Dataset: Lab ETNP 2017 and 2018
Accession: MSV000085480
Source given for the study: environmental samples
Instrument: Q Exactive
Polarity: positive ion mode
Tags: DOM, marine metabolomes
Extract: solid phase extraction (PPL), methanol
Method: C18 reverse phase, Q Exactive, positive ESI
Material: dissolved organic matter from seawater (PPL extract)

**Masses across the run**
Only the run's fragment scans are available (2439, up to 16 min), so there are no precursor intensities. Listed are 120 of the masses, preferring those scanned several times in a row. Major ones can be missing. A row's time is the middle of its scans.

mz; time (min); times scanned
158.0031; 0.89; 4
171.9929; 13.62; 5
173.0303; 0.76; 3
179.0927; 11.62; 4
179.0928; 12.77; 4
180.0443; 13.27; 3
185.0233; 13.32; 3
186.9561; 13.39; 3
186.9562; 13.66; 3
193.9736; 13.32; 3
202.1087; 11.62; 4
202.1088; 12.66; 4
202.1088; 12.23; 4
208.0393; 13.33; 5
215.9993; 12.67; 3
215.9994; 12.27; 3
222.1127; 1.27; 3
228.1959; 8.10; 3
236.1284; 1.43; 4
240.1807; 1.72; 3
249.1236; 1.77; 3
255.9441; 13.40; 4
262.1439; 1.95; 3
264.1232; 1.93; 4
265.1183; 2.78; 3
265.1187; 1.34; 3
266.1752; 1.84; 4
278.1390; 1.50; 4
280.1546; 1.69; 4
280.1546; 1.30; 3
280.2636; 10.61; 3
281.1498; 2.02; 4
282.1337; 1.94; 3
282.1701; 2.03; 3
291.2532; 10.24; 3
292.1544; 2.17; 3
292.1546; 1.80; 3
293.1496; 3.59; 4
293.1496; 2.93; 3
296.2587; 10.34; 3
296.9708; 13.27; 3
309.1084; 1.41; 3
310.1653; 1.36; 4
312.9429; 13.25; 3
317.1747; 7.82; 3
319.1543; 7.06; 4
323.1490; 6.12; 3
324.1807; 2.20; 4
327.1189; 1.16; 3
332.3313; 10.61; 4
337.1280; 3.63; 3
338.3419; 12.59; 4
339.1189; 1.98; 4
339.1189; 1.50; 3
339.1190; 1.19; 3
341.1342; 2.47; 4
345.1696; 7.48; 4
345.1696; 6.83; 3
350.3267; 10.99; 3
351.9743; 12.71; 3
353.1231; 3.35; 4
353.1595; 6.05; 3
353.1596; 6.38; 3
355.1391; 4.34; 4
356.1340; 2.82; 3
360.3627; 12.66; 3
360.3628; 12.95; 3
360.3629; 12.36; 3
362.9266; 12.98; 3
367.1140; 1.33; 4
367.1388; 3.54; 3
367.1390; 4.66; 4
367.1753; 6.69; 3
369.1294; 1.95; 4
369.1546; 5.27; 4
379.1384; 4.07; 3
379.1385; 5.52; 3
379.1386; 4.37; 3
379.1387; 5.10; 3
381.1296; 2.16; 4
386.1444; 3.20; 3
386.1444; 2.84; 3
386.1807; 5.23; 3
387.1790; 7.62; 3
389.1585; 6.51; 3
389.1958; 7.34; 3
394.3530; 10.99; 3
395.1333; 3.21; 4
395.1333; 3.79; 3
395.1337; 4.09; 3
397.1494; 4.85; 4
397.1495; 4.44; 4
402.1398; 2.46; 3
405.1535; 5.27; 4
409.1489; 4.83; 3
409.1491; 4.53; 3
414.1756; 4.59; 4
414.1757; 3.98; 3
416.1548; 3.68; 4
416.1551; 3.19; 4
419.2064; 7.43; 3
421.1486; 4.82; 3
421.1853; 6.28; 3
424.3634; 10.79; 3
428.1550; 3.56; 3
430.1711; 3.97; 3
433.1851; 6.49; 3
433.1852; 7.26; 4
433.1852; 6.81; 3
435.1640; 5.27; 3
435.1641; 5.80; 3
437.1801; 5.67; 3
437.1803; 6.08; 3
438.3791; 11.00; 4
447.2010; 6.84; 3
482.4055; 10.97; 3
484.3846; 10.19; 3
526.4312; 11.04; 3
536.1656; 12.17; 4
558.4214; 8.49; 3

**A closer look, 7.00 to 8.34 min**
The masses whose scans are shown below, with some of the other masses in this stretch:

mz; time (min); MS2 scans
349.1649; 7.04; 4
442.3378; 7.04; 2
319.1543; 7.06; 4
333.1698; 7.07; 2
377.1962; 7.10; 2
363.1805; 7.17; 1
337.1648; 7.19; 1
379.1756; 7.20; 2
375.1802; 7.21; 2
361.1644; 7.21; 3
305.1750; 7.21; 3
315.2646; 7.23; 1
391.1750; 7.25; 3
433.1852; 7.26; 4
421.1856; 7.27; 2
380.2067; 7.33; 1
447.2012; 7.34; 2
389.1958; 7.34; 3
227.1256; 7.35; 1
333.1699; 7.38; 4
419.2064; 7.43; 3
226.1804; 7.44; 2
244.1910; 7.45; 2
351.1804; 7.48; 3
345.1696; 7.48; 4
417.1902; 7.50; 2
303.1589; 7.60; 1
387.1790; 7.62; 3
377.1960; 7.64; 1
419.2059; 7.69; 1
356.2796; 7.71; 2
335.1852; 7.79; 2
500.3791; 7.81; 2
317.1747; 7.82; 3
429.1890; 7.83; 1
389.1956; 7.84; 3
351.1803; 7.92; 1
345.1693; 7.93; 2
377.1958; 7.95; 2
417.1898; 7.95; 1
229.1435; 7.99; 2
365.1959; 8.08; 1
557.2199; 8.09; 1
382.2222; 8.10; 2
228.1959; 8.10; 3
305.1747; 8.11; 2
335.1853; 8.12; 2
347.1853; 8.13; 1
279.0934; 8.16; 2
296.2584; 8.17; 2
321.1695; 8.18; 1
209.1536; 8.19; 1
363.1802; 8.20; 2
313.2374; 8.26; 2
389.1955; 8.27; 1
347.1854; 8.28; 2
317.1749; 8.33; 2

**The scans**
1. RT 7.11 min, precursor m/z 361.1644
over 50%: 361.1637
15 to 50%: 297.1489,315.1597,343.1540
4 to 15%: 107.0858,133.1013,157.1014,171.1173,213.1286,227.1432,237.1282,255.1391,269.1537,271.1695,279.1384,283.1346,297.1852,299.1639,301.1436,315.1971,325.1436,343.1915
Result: Fragment formulas: 343.1540 C20H23O5+, 325.1436 C20H21O4+, 315.1597 C19H23O4+, 297.1489 C19H21O3+, 269.1537 C18H21O2+, 255.1391 C17H19O2+. Ion formula C20H25O6+; adduct and structure open. Estimated probability 1.00.

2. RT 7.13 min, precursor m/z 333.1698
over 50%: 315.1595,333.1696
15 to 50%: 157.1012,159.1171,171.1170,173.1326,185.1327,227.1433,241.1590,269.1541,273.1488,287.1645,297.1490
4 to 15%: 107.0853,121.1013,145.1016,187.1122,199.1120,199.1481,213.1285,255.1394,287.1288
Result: Assigned ions: 315.1595 C19H23O4+, 287.1645 C18H23O3+. Ion formula C19H25O5+; adduct and structure open. Estimated probability 1.00.

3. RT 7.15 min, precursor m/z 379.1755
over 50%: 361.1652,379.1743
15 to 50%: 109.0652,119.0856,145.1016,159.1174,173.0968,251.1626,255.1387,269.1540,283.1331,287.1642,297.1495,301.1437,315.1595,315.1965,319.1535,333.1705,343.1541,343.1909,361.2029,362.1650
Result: Assigned ions: 361.1652 C20H25O6+, 315.1595 C19H23O4+, 269.1540 C18H21O2+. Ion C20H27O7+, likely [M+H]+ of C20H26O7; structure open. Estimated probability 0.95.

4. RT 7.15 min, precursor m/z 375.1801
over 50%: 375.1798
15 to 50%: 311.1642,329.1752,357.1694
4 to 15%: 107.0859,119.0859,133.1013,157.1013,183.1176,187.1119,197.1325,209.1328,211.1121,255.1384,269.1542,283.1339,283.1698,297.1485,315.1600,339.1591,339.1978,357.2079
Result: Fragment formulas: 357.1694 C21H25O5+, 329.1752 C20H25O4+, 311.1642 C20H23O3+. Ion formula C21H27O6+; adduct and structure open. Estimated probability 1.00.

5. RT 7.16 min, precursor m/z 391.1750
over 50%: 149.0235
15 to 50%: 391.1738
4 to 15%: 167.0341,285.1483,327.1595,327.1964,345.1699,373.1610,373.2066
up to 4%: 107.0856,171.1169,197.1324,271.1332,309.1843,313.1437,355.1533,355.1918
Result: Fragment formulas: 345.1699 C20H25O5+, 327.1595 C20H23O4+, 167.0341 C8H7O4+, 149.0235 C8H5O3+. Ion C21H27O7+, likely [M+H]+ of C21H26O7; structure open. Estimated probability 0.81.

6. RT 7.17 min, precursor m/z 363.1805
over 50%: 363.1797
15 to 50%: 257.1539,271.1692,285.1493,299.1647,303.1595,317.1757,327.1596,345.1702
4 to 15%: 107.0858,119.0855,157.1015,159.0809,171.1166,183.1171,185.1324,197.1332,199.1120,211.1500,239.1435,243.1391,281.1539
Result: Fragments: 345.1702 C20H25O5+, 317.1757 C19H25O4+, 299.1647 C19H23O3+. Ion C20H27O6+, likely [M+H]+ of C20H26O6; structure open. Estimated probability 0.93.

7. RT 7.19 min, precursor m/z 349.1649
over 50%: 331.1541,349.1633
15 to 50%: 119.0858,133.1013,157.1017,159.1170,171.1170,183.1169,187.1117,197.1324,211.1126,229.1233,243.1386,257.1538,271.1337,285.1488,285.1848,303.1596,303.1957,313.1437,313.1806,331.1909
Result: Fragments: 331.1541 C19H23O5+, 303.1596 C18H23O4+, 285.1488 C18H21O3+, 257.1538 C17H21O2+, 243.1386 C16H19O2+, 157.1017 C12H13+. Ion C19H25O6+, likely [M+H]+ of C19H24O6; structure open. Estimated probability 0.88.

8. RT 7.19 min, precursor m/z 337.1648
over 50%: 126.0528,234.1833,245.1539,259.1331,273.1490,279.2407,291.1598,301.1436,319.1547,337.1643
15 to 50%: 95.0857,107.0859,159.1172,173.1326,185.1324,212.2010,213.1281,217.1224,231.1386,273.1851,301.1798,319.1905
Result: Fragments: 319.1547 C18H23O5+, 273.1490 C17H21O3+. Tentative composition C18H25O6+. Estimated probability 0.65.

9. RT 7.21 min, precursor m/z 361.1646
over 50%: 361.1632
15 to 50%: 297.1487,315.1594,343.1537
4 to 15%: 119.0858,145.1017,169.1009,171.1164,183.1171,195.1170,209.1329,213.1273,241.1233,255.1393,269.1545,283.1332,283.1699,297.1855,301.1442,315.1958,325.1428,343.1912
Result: Assigned ions: 343.1537 C20H23O5+, 325.1428 C20H21O4+, 315.1594 C19H23O4+, 297.1487 C19H21O3+. Ion formula C20H25O6+; adduct and structure open. Estimated probability 1.00.

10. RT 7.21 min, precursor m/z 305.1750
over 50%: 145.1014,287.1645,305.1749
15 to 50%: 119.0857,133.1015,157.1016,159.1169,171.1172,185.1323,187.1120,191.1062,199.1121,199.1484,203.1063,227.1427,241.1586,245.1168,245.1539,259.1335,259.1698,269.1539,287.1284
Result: Assigned product ions: 287.1645 C18H23O3+, 259.1698 C17H23O2+, 159.1169 C12H15+, 145.1014 C11H13+. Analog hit: parthenolide | C=C1C(=O)OC2C1CCC(C)=CCCC1(C)OC21 | [M+H]+ | delta +56.0262 | +C3H4O. That gives C18H24O4 ([M+H]+). Treat the relationship as a lead only.

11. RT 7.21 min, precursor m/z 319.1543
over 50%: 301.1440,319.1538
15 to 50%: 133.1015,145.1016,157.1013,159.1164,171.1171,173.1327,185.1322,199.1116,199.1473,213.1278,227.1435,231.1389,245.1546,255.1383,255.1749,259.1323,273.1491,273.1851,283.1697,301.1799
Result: Fragment formulas: 301.1440 C18H21O4+, 273.1491 C17H21O3+, 255.1383 C17H19O2+, 227.1435 C16H19O+, 185.1322 C14H17+, 171.1171 C13H15+. Ion formula C18H23O5+; adduct and structure open. Estimated probability 1.00.

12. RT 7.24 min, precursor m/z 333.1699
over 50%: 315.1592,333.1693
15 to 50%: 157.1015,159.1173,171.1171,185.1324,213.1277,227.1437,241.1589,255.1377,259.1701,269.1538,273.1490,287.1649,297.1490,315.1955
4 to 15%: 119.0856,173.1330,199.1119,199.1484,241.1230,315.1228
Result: Assigned product ions: 315.1592 C19H23O4+, 287.1649 C18H23O3+. Ion formula C19H25O5+; adduct and structure open. Estimated probability 1.00.

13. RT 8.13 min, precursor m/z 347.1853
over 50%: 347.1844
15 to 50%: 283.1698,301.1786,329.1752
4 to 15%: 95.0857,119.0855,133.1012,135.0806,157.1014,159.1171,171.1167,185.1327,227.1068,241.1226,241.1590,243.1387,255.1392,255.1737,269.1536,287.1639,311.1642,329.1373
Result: Fragments: 329.1752 C20H25O4+, 311.1642 C20H23O3+, 283.1698 C19H23O2+, 255.1737 C18H23O+. Ion formula C20H27O5+; adduct and structure open. Estimated probability 1.00.

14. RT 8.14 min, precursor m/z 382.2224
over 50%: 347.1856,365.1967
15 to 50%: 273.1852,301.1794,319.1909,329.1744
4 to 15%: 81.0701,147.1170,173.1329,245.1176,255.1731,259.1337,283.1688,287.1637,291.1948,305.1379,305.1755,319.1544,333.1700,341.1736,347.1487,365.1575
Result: Peaks explained: 365.1967 C20H29O6+, 347.1856 C20H27O5+, 301.1794 C19H25O3+. Ion C20H32NO6+, likely [M+NH4]+ of C20H28O6; structure open. Estimated probability 0.96.

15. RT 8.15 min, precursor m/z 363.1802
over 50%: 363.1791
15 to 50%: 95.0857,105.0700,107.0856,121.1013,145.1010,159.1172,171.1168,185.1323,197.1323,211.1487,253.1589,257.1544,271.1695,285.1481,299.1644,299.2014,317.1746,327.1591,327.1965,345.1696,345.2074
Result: Fragment formulas: 345.1696 C20H25O5+, 327.1591 C20H23O4+, 317.1746 C19H25O4+, 299.1644 C19H23O3+, 271.1695 C18H23O2+, 145.1010 C11H13+. Ion C20H27O6+, likely [M+H]+ of C20H26O6; structure open. Estimated probability 0.91.

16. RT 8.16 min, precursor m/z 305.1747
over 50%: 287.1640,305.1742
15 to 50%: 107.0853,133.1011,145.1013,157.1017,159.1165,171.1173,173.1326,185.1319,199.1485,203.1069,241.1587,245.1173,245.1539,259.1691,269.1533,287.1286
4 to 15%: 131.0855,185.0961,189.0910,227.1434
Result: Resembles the [M+H]+ spectrum of parthenolide (C=C1C(=O)OC2C1CCC(C)=CCCC1(C)OC21, m/z 249.1485); the precursor differs by +C3H4O. That gives C18H24O4 ([M+H]+). Treat the relationship as a lead only.

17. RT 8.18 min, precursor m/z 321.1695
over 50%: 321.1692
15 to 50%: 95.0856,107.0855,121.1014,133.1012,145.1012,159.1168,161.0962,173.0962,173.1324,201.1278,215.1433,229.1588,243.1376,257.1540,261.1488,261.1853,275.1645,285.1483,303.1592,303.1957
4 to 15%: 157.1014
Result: Assigned product ions: 303.1592 C18H23O4+, 275.1645 C17H23O3+, 257.1540 C17H21O2+. Ion C18H25O5+, likely [M+H]+ of C18H24O5; structure open. Estimated probability 0.87.

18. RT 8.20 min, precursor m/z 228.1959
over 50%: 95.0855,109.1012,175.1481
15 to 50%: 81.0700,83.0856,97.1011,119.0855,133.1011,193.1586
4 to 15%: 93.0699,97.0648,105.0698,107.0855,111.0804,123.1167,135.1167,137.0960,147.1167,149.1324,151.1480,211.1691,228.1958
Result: Assigned product ions: 175.1481 C13H19+, 95.0855 C7H11+. Ion formula C13H26NO2+; adduct and structure open. Estimated probability 1.00.

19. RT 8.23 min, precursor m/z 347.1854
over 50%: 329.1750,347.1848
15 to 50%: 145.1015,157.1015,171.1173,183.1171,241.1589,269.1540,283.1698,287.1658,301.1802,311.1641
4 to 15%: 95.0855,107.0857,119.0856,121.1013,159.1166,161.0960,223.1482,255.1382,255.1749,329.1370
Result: Assigned product ions: 329.1750 C20H25O4+, 311.1641 C20H23O3+, 301.1802 C19H25O3+, 283.1698 C19H23O2+, 269.1540 C18H21O2+, 241.1589 C17H21O+. Ion formula C20H27O5+; adduct and structure open. Estimated probability 1.00.

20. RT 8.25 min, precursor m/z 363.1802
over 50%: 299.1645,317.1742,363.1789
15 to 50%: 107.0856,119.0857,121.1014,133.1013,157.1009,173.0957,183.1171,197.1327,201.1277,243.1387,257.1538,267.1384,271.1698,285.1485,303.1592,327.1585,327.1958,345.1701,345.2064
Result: Assigned product ions: 345.1701 C20H25O5+, 317.1742 C19H25O4+, 303.1592 C18H23O4+, 299.1645 C19H23O3+, 285.1485 C18H21O3+, 271.1698 C18H23O2+. Ion C20H27O6+, likely [M+H]+ of C20H26O6; structure open. Estimated probability 0.90.

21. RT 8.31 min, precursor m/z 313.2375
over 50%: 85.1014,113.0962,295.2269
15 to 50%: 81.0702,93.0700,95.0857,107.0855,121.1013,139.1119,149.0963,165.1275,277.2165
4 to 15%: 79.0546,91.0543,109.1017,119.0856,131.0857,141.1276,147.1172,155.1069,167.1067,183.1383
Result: Assigned product ions: 113.0962 C7H13O+, 85.1014 C6H13+. Ion formula C18H33O4+; adduct and structure open. Estimated probability 0.99.

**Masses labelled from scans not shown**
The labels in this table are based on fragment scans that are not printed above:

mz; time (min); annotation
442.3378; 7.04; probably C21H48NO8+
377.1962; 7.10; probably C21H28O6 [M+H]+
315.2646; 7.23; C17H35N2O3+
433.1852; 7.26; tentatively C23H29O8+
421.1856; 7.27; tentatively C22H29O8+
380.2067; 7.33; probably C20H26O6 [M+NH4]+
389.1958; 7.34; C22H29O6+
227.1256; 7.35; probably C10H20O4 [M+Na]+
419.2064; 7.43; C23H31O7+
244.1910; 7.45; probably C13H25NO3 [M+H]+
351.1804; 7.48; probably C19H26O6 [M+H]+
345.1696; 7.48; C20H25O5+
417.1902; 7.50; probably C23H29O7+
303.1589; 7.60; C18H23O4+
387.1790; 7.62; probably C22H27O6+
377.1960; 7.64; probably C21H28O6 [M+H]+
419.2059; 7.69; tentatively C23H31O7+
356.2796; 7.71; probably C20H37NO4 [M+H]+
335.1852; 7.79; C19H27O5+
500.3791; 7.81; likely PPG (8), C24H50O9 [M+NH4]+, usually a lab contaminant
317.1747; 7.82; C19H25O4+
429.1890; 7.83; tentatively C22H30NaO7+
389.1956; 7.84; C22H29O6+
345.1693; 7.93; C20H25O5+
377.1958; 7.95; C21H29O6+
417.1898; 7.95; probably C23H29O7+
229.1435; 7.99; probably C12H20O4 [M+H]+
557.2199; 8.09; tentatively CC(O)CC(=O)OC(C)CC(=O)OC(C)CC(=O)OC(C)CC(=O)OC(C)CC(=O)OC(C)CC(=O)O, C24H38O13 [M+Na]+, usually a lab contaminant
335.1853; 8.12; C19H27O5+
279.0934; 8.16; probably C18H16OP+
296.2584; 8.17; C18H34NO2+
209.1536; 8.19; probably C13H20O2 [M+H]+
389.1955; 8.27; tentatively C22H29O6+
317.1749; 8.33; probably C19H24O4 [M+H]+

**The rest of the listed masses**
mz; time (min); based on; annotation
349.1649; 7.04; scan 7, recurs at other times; probably C19H24O6 [M+H]+ (perhaps background, or a peak's tail)
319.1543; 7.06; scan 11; C18H23O5+
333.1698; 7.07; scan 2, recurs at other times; C19H25O5+ (perhaps background, or a peak's tail)
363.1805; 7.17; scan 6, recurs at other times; probably C20H26O6 [M+H]+ (perhaps background, or a peak's tail)
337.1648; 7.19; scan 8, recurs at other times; tentatively C18H25O6+ (perhaps background, or a peak's tail)
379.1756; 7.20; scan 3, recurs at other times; probably C20H26O7 [M+H]+ (perhaps background, or a peak's tail)
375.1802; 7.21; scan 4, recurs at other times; C21H27O6+ (perhaps background, or a peak's tail)
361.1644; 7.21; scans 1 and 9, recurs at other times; C20H25O6+ (perhaps background, or a peak's tail)
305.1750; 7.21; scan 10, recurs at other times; probably C18H24O4 [M+H]+ (perhaps background, or a peak's tail)
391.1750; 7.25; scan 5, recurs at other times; probably C21H26O7 [M+H]+ (perhaps background, or a peak's tail)
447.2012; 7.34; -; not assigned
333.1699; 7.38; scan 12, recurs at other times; C19H25O5+ (perhaps background, or a peak's tail)
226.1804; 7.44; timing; probably [M+H-H2O]+ of the molecule that gives 244.1910 (C13H25NO3)
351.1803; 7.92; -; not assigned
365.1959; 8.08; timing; probably [M+H]+ of the molecule that gives 382.2222 (C20H28O6)
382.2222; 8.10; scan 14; probably C20H28O6 [M+NH4]+
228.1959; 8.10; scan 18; C13H26NO2+
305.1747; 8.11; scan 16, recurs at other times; probably C18H24O4 [M+H]+ (perhaps background, or a peak's tail)
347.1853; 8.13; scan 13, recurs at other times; C20H27O5+ (perhaps background, or a peak's tail)
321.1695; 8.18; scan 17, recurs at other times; probably C18H24O5 [M+H]+ (perhaps background, or a peak's tail)
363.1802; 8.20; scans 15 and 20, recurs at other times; probably C20H26O6 [M+H]+ (perhaps background, or a peak's tail)
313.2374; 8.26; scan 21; C18H33O4+
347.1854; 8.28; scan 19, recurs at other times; C20H27O5+ (perhaps background, or a peak's tail)

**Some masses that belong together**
- At 7.45 min, 2 masses probably come from one molecule, C13H25NO3: 244.1910 [M+H]+ and 226.1804 [M+H-H2O]+.
- At 8.10 min, 2 masses probably come from one molecule, C20H28O6: 382.2222 [M+NH4]+ and 365.1959 [M+H]+.